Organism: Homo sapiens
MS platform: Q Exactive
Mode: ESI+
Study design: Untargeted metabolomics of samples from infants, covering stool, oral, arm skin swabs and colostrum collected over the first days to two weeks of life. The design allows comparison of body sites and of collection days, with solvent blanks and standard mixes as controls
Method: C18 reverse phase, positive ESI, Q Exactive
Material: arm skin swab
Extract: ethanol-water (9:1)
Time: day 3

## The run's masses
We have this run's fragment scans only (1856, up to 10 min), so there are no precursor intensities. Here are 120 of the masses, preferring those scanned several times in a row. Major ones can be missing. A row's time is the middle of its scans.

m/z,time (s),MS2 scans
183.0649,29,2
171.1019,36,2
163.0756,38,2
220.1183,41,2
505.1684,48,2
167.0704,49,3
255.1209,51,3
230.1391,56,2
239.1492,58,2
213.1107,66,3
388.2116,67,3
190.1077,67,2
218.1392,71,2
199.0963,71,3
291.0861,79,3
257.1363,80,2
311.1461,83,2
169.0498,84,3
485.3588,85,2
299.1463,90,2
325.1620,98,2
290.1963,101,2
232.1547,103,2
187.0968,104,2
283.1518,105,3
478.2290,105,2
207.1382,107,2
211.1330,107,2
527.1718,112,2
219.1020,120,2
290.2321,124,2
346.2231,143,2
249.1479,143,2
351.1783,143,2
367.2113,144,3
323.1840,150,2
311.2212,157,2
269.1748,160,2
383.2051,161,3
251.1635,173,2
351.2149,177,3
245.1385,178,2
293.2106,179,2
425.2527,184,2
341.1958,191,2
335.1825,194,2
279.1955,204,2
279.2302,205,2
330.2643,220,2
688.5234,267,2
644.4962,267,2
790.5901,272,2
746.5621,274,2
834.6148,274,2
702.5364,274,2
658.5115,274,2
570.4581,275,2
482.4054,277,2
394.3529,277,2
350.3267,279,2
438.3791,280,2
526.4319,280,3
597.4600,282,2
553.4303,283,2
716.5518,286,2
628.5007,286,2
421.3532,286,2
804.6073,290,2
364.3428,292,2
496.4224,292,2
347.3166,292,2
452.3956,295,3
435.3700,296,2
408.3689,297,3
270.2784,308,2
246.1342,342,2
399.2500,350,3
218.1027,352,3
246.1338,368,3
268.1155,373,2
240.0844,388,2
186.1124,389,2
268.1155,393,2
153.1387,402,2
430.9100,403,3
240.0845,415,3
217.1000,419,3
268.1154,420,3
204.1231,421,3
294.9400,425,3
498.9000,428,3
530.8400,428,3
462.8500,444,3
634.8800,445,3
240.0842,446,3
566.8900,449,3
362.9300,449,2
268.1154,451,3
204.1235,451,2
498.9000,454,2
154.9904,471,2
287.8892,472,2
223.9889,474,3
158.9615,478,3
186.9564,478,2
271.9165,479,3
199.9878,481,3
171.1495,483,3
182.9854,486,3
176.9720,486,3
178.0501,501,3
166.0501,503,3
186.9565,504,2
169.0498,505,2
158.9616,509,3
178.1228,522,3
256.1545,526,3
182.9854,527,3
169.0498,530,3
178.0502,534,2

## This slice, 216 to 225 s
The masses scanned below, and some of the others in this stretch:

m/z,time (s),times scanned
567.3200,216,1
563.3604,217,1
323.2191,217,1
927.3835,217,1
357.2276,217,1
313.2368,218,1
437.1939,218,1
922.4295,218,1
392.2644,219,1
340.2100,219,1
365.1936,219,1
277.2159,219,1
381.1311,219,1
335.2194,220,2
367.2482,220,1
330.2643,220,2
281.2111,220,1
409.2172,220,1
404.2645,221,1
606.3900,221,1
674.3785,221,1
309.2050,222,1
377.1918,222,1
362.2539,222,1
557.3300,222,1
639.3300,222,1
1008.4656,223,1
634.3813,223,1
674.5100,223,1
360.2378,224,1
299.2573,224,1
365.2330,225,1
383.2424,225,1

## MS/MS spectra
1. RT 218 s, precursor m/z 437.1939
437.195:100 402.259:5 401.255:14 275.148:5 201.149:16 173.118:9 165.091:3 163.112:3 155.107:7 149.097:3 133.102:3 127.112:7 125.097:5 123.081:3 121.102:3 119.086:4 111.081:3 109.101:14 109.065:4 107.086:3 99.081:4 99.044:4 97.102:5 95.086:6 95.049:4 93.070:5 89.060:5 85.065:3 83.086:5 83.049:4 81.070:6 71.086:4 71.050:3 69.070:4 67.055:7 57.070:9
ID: Ion C21H34KO7+, likely [M+K]+ of C21H34O7; structure open. A better scan would help confirm this. Confidence 0.75.
Assigned peaks: 437.195 C21H34KO7+ (precursor) | 275.148 C13H23O6+ | 201.149 C11H21O3+ | 173.118 C9H17O3+ | 165.091 C10H13O2+ | 163.112 C11H15O+ | 155.107 C9H15O2+ | 149.097 C10H13O+ | 133.102 C10H13+ | 127.112 C8H15O+ | 121.102 C9H13+ | 119.086 C9H11+ | 111.081 C7H11O+ | 109.101 C8H13+ | 109.065 C7H9O+ | 107.086 C8H11+ | 99.081 C6H11O+ | 99.044 C5H7O2+ | 97.102 C7H13+ | 95.086 C7H11+ | 95.049 C6H7O+ | 93.070 C7H9+ | 89.060 C4H9O2+ | 85.065 C5H9O+ | 83.086 C6H11+ | 83.049 C5H7O+ | 81.070 C6H9+ | 71.086 C5H11+ | 71.050 C4H7O+ | 69.070 C5H9+ | 67.055 C5H7+ | 57.070 C4H9+

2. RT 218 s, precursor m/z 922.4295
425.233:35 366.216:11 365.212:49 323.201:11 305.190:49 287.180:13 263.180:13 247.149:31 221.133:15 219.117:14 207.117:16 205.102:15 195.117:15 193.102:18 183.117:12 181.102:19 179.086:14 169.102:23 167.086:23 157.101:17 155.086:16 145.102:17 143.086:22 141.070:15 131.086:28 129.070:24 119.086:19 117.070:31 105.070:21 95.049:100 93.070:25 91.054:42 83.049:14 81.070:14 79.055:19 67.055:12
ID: Small ions: 169.102 C13H13+, 157.101 C12H13+, 155.086 C12H11+, 145.102 C11H13+, 143.086 C11H11+, 141.070 C11H9+, 131.086 C10H11+, 129.070 C10H9+, 119.086 C9H11+, 117.070 C9H9+, 105.070 C8H9+, 93.070 C7H9+, 91.054 C7H7+, 81.070 C6H9+, 79.055 C6H7+, 67.055 C5H7+. No confident formula. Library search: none.

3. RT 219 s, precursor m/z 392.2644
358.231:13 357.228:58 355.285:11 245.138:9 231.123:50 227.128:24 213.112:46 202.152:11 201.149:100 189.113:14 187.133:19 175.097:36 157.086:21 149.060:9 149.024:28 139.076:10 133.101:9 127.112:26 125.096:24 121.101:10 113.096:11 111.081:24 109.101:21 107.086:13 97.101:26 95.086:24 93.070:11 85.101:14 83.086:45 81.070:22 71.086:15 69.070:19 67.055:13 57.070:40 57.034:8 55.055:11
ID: Best ion formula, uncertain: C19H38NO7+.
Assigned peaks: 357.228 C19H33O6+ (loss of H2O + NH3) | 245.138 C12H21O5+ | 231.123 C11H19O5+ | 213.112 C11H17O4+ | 201.149 C11H21O3+ | 189.113 C9H17O4+ | 187.133 C10H19O3+ | 175.097 C8H15O4+ | 157.086 C8H13O3+ | 149.060 C9H9O2+ | 149.024 C8H5O3+ | 139.076 C8H11O2+ | 133.101 C10H13+ | 127.112 C8H15O+ | 121.101 C9H13+ | 113.096 C7H13O+ | 111.081 C7H11O+ | 109.101 C8H13+ | 107.086 C8H11+ | 97.101 C7H13+ | 95.086 C7H11+ | 93.070 C7H9+ | 85.101 C6H13+ | 83.086 C6H11+ | 81.070 C6H9+ | 71.086 C5H11+ | 69.070 C5H9+ | 67.055 C5H7+ | 57.070 C4H9+ | 57.034 C3H5O+ | 55.055 C4H7+

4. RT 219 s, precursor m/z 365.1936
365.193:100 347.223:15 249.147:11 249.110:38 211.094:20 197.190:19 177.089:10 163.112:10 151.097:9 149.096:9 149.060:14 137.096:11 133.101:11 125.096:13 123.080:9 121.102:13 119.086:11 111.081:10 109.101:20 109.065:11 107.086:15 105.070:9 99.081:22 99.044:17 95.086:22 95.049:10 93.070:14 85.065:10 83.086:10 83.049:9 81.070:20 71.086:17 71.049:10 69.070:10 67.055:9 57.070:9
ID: Ion C18H30NaO6+, likely [M+Na]+ of C18H30O6; structure open. This ion alone may not settle the call. Confidence 0.81.
Assigned peaks: 365.193 C18H30NaO6+ (precursor) | 249.147 C13H22NaO3+ | 249.110 C12H18NaO4+ | 211.094 C9H16NaO4+ | 197.190 C13H25O+ | 177.089 C9H14NaO2+ | 163.112 C11H15O+ | 151.097 C6H15O4+ | 149.096 C10H13O+ | 149.060 C9H9O2+ | 137.096 C9H13O+ | 133.101 C10H13+ | 121.102 C9H13+ | 119.086 C9H11+ | 111.081 C7H11O+ | 109.101 C8H13+ | 109.065 C7H9O+ | 107.086 C8H11+ | 105.070 C8H9+ | 99.081 C6H11O+ | 99.044 C5H7O2+ | 95.086 C7H11+ | 95.049 C6H7O+ | 93.070 C7H9+ | 85.065 C5H9O+ | 83.086 C6H11+ | 83.049 C5H7O+ | 81.070 C6H9+ | 71.086 C5H11+ | 71.049 C4H7O+ | 69.070 C5H9+ | 67.055 C5H7+ | 57.070 C4H9+

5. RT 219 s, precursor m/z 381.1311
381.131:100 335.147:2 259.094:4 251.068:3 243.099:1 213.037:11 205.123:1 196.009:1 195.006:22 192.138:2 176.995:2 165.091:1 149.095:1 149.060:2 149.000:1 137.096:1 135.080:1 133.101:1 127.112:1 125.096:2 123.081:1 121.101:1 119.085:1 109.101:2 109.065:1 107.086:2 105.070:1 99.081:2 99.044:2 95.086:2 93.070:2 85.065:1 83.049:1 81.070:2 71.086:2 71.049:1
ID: Ion C20H22NaO6+, likely [M+Na]+ of C20H22O6; structure open. Confidence 0.80.
Chance of each structure for C20H22O6 [M+Na]+: Triethylene glycol dibenzoate, O=C(OCCOCCOCCOC(=O)c1ccccc1)c1ccccc1 0.26 | O=Cc1ccccc1OCCOCCOCCOc1ccccc1C=O 0.03 | something else 0.71
Assigned peaks: 381.131 C20H22NaO6+ (precursor) | 259.094 C13H16NaO4+ | 251.068 C14H12NaO3+ | 243.099 C13H16NaO3+ | 213.037 C7H10NaO6+ | 205.123 C13H17O2+ | 165.091 C10H13O2+ | 149.095 C10H13O+ | 149.060 C9H9O2+ | 137.096 C9H13O+ | 135.080 C9H11O+ | 133.101 C10H13+ | 127.112 C8H15O+ | 121.101 C9H13+ | 119.085 C9H11+ | 109.101 C8H13+ | 109.065 C7H9O+ | 107.086 C8H11+ | 105.070 C8H9+ | 99.081 C6H11O+ | 99.044 C5H7O2+ | 95.086 C7H11+ | 93.070 C7H9+ | 85.065 C5H9O+ | 83.049 C5H7O+ | 81.070 C6H9+ | 71.086 C5H11+ | 71.049 C4H7O+

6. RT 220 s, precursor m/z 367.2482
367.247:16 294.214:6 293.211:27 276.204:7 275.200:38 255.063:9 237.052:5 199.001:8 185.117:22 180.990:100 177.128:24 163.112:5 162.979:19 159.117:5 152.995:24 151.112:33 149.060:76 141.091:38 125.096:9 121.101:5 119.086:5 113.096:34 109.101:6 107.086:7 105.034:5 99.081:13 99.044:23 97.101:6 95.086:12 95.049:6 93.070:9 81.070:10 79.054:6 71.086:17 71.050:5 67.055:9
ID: Ion C21H35O5+, likely [M+H]+ of C21H34O5; structure open. A better scan would help confirm this. Confidence 0.77.
Assigned peaks: 367.247 C21H35O5+ (precursor) | 293.211 C18H29O3+ (loss of C3H6O2) | 275.200 C18H27O2+ (loss of C3H8O3) | 185.117 C10H17O3+ | 177.128 C12H17O+ | 163.112 C11H15O+ | 159.117 C12H15+ | 151.112 C10H15O+ | 149.060 C9H9O2+ | 141.091 C8H13O2+ | 121.101 C9H13+ | 119.086 C9H11+ | 113.096 C7H13O+ | 109.101 C8H13+ | 107.086 C8H11+ | 105.034 C7H5O+ | 99.081 C6H11O+ | 99.044 C5H7O2+ | 97.101 C7H13+ | 95.086 C7H11+ | 95.049 C6H7O+ | 93.070 C7H9+ | 81.070 C6H9+ | 79.054 C6H7+ | 71.086 C5H11+ | 71.050 C4H7O+ | 67.055 C5H7+

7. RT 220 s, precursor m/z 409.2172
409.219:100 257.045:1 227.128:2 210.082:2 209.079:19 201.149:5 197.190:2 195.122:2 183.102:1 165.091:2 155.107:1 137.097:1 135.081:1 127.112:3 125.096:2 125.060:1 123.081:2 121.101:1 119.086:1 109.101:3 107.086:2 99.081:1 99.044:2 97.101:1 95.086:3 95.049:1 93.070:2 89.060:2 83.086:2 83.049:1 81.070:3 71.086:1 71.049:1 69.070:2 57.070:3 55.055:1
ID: Small ions: 121.101 C9H13+, 119.086 C9H11+, 109.101 C8H13+, 107.086 C8H11+, 97.101 C7H13+, 95.086 C7H11+, 93.070 C7H9+, 89.060 C4H9O2+, 83.086 C6H11+, 81.070 C6H9+, 71.086 C5H11+, 69.070 C5H9+, 57.070 C4H9+, 55.055 C4H7+. No confident formula. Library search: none.

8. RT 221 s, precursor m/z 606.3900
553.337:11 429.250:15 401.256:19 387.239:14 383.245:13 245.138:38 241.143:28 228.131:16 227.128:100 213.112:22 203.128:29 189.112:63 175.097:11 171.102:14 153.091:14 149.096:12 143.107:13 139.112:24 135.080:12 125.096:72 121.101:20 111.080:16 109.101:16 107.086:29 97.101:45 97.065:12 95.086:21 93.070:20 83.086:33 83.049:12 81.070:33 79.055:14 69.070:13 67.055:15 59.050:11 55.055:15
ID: Best ion formula, uncertain: C30H56NO11+.
Assigned peaks: 553.337 C30H49O9+ (loss of 2 H2O + NH3) | 429.250 C22H37O8+ | 401.256 C21H37O7+ | 387.239 C20H35O7+ | 383.245 C21H35O6+ | 245.138 C12H21O5+ | 241.143 C13H21O4+ | 227.128 C12H19O4+ | 213.112 C11H17O4+ | 203.128 C10H19O4+ | 189.112 C9H17O4+ | 175.097 C8H15O4+ | 171.102 C9H15O3+ | 153.091 C9H13O2+ | 149.096 C10H13O+ | 143.107 C8H15O2+ | 139.112 C9H15O+ | 135.080 C9H11O+ | 121.101 C9H13+ | 111.080 C7H11O+ | 109.101 C8H13+ | 107.086 C8H11+ | 97.101 C7H13+ | 97.065 C6H9O+ | 95.086 C7H11+ | 93.070 C7H9+ | 83.086 C6H11+ | 83.049 C5H7O+ | 81.070 C6H9+ | 79.055 C6H7+ | 69.070 C5H9+ | 67.055 C5H7+ | 59.050 C3H7O+ | 55.055 C4H7+

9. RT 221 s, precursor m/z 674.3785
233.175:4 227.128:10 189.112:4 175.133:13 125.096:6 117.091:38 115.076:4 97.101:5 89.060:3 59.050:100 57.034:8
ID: Small ions: 59.050 C3H7O+, 57.034 C3H5O+. No confident formula. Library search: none.

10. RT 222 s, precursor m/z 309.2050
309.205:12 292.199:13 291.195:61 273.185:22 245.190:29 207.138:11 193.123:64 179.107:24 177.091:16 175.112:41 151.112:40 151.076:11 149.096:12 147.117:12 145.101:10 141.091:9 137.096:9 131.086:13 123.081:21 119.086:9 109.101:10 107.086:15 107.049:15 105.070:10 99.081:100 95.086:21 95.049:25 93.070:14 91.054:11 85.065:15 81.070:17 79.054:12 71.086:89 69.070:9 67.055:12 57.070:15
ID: A weak lead: FA 18:4;O2, C18H28O4, [M+H]+. Confidence 0.68.
Assigned peaks: 309.205 C18H29O4+ (precursor) | 291.195 C18H27O3+ (loss of H2O) | 273.185 C18H25O2+ (loss of 2 H2O) | 245.190 C17H25O+ (loss of CH2O2 + H2O) | 207.138 C13H19O2+ | 193.123 C12H17O2+ | 179.107 C11H15O2+ | 177.091 C11H13O2+ | 175.112 C12H15O+ | 151.112 C10H15O+ | 151.076 C9H11O2+ | 149.096 C10H13O+ | 147.117 C11H15+ | 145.101 C11H13+ | 141.091 C8H13O2+ | 137.096 C9H13O+ | 131.086 C10H11+ | 119.086 C9H11+ | 109.101 C8H13+ | 107.086 C8H11+ | 107.049 C7H7O+ | 105.070 C8H9+ | 99.081 C6H11O+ | 95.086 C7H11+ | 95.049 C6H7O+ | 93.070 C7H9+ | 91.054 C7H7+ | 85.065 C5H9O+ | 81.070 C6H9+ | 79.054 C6H7+ | 71.086 C5H11+ | 69.070 C5H9+ | 67.055 C5H7+ | 57.070 C4H9+

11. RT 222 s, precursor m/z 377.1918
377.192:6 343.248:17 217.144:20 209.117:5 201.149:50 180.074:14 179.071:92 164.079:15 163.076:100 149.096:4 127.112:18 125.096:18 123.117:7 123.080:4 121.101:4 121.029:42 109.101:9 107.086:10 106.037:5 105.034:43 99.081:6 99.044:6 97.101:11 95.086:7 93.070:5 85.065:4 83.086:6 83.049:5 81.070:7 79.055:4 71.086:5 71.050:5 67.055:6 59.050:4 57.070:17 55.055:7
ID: Small ions: 123.117 C9H15+, 109.101 C8H13+, 107.086 C8H11+, 97.101 C7H13+, 95.086 C7H11+, 93.070 C7H9+, 83.086 C6H11+, 81.070 C6H9+, 67.055 C5H7+, 57.070 C4H9+, 55.055 C4H7+. No confident formula. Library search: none.

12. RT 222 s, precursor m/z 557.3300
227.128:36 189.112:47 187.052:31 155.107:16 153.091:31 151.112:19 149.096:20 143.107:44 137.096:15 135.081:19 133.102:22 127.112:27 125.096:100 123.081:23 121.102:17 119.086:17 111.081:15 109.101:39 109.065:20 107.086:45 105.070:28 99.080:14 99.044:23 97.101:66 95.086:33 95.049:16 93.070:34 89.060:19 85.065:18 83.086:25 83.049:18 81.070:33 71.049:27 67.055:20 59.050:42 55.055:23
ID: Best ion formula, uncertain: C29H49O10+. This ion alone may not settle the call. Confidence 0.58.
Assigned peaks: 227.128 C12H19O4+ | 189.112 C9H17O4+ | 155.107 C9H15O2+ | 153.091 C9H13O2+ | 151.112 C10H15O+ | 149.096 C10H13O+ | 143.107 C8H15O2+ | 137.096 C9H13O+ | 135.081 C9H11O+ | 133.102 C10H13+ | 127.112 C8H15O+ | 121.102 C9H13+ | 119.086 C9H11+ | 111.081 C7H11O+ | 109.101 C8H13+ | 109.065 C7H9O+ | 107.086 C8H11+ | 105.070 C8H9+ | 99.080 C6H11O+ | 99.044 C5H7O2+ | 97.101 C7H13+ | 95.086 C7H11+ | 95.049 C6H7O+ | 93.070 C7H9+ | 89.060 C4H9O2+ | 85.065 C5H9O+ | 83.086 C6H11+ | 83.049 C5H7O+ | 81.070 C6H9+ | 71.049 C4H7O+ | 67.055 C5H7+ | 59.050 C3H7O+ | 55.055 C4H7+

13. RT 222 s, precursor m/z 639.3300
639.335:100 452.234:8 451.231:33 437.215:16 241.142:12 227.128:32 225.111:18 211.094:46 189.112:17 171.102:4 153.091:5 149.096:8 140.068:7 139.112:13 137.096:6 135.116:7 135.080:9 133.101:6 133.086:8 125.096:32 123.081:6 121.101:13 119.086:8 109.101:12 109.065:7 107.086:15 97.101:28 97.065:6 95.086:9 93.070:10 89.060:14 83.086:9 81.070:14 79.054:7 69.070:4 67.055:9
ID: Best ion formula, uncertain: C31H52NaO12+.
Assigned peaks: 639.335 C31H52NaO12+ (precursor) | 227.128 C12H19O4+ | 225.111 C10H18NaO4+ | 211.094 C9H16NaO4+ | 189.112 C9H17O4+ | 171.102 C9H15O3+ | 153.091 C9H13O2+ | 149.096 C10H13O+ | 139.112 C9H15O+ | 137.096 C9H13O+ | 135.116 C10H15+ | 135.080 C9H11O+ | 133.101 C10H13+ | 133.086 C6H13O3+ | 121.101 C9H13+ | 119.086 C9H11+ | 109.101 C8H13+ | 109.065 C7H9O+ | 107.086 C8H11+ | 97.101 C7H13+ | 97.065 C6H9O+ | 95.086 C7H11+ | 93.070 C7H9+ | 89.060 C4H9O2+ | 83.086 C6H11+ | 81.070 C6H9+ | 79.054 C6H7+ | 69.070 C5H9+ | 67.055 C5H7+

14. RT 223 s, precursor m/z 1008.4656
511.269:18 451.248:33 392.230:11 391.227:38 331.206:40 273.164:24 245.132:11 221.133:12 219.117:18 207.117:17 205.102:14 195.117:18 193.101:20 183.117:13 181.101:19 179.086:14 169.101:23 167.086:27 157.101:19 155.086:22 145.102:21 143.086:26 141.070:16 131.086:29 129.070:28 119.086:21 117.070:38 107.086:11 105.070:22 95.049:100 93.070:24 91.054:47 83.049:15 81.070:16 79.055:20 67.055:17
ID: Small ions: 169.101 C13H13+, 157.101 C12H13+, 155.086 C12H11+, 145.102 C11H13+, 143.086 C11H11+, 141.070 C11H9+, 131.086 C10H11+, 129.070 C10H9+, 119.086 C9H11+, 117.070 C9H9+, 107.086 C8H11+, 105.070 C8H9+, 93.070 C7H9+, 91.054 C7H7+, 81.070 C6H9+, 79.055 C6H7+, 67.055 C5H7+. No confident formula. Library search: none.

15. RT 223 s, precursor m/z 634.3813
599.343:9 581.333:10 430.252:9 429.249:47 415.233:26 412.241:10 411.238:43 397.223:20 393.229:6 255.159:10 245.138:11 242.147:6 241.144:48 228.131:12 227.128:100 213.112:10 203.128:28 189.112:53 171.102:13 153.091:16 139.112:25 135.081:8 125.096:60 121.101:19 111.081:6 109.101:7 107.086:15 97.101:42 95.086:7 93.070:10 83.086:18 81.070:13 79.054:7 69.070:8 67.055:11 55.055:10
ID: Best ion formula, uncertain: C31H56NO12+.
Assigned peaks: 599.343 C31H51O11+ (loss of H2O + NH3) | 581.333 C31H49O10+ (loss of 2 H2O + NH3) | 429.249 C22H37O8+ | 415.233 C21H35O8+ | 411.238 C22H35O7+ | 397.223 C21H33O7+ | 255.159 C14H23O4+ | 245.138 C12H21O5+ | 241.144 C13H21O4+ | 227.128 C12H19O4+ | 213.112 C11H17O4+ | 203.128 C10H19O4+ | 189.112 C9H17O4+ | 171.102 C9H15O3+ | 153.091 C9H13O2+ | 139.112 C9H15O+ | 135.081 C9H11O+ | 121.101 C9H13+ | 111.081 C7H11O+ | 109.101 C8H13+ | 107.086 C8H11+ | 97.101 C7H13+ | 95.086 C7H11+ | 93.070 C7H9+ | 83.086 C6H11+ | 81.070 C6H9+ | 79.054 C6H7+ | 69.070 C5H9+ | 67.055 C5H7+ | 55.055 C4H7+

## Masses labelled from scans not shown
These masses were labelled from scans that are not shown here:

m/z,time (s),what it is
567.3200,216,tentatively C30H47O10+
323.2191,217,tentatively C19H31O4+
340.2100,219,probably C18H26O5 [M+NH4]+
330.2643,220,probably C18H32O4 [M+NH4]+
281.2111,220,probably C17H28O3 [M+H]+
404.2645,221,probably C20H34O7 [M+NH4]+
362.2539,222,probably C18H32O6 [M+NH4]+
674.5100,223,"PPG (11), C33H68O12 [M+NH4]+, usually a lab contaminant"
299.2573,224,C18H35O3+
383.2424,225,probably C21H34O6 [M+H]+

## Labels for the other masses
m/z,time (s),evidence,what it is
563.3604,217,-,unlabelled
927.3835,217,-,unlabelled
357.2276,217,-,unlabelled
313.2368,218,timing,probably [M+H]+ of the molecule that gives 330.2643 (C18H32O4)
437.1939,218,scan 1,probably C21H34O7 [M+K]+
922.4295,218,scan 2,unlabelled
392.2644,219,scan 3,tentatively C19H38NO7+
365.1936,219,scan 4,probably C18H30O6 [M+Na]+
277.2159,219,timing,probably [M+H-2H2O]+ of the molecule that gives 330.2643 (C18H32O4)
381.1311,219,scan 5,probably C20H22O6 [M+Na]+
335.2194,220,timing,probably [M+Na]+ of the molecule that gives 330.2643 (C18H32O4)
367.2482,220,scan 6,probably C21H34O5 [M+H]+
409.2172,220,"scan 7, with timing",probably [M+Na]+ of the molecule that gives 404.2645 (C20H34O7)
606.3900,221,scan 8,tentatively C30H56NO11+
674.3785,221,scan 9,unlabelled
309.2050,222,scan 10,"tentatively FA 18:4;O2, C18H28O4 [M+H]+"
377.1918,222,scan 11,unlabelled
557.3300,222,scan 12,tentatively C29H49O10+
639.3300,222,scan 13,tentatively C31H52NaO12+
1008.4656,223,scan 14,unlabelled
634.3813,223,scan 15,tentatively C31H56NO12+
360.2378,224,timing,probably [M+NH4]+ of the molecule that gives 365.1936 (C18H30O6)
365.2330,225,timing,probably [M+H-H2O]+ of the molecule that gives 383.2424 (C21H34O6)

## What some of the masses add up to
- At 219 s, 2 masses probably come from one molecule, C18H30O6: 365.1936 [M+Na]+ and 360.2378 [M+NH4]+.
- At 220 s, 4 masses probably come from one molecule, C18H32O4: 330.2643 [M+NH4]+, 313.2368 [M+H]+, 335.2194 [M+Na]+ and 277.2159 [M+H-2H2O]+.
- At 221 s, 2 masses probably come from one molecule, C20H34O7: 404.2645 [M+NH4]+ and 409.2172 [M+Na]+.
- At 225 s, 2 masses probably come from one molecule, C21H34O6: 383.2424 [M+H]+ and 365.2330 [M+H-H2O]+.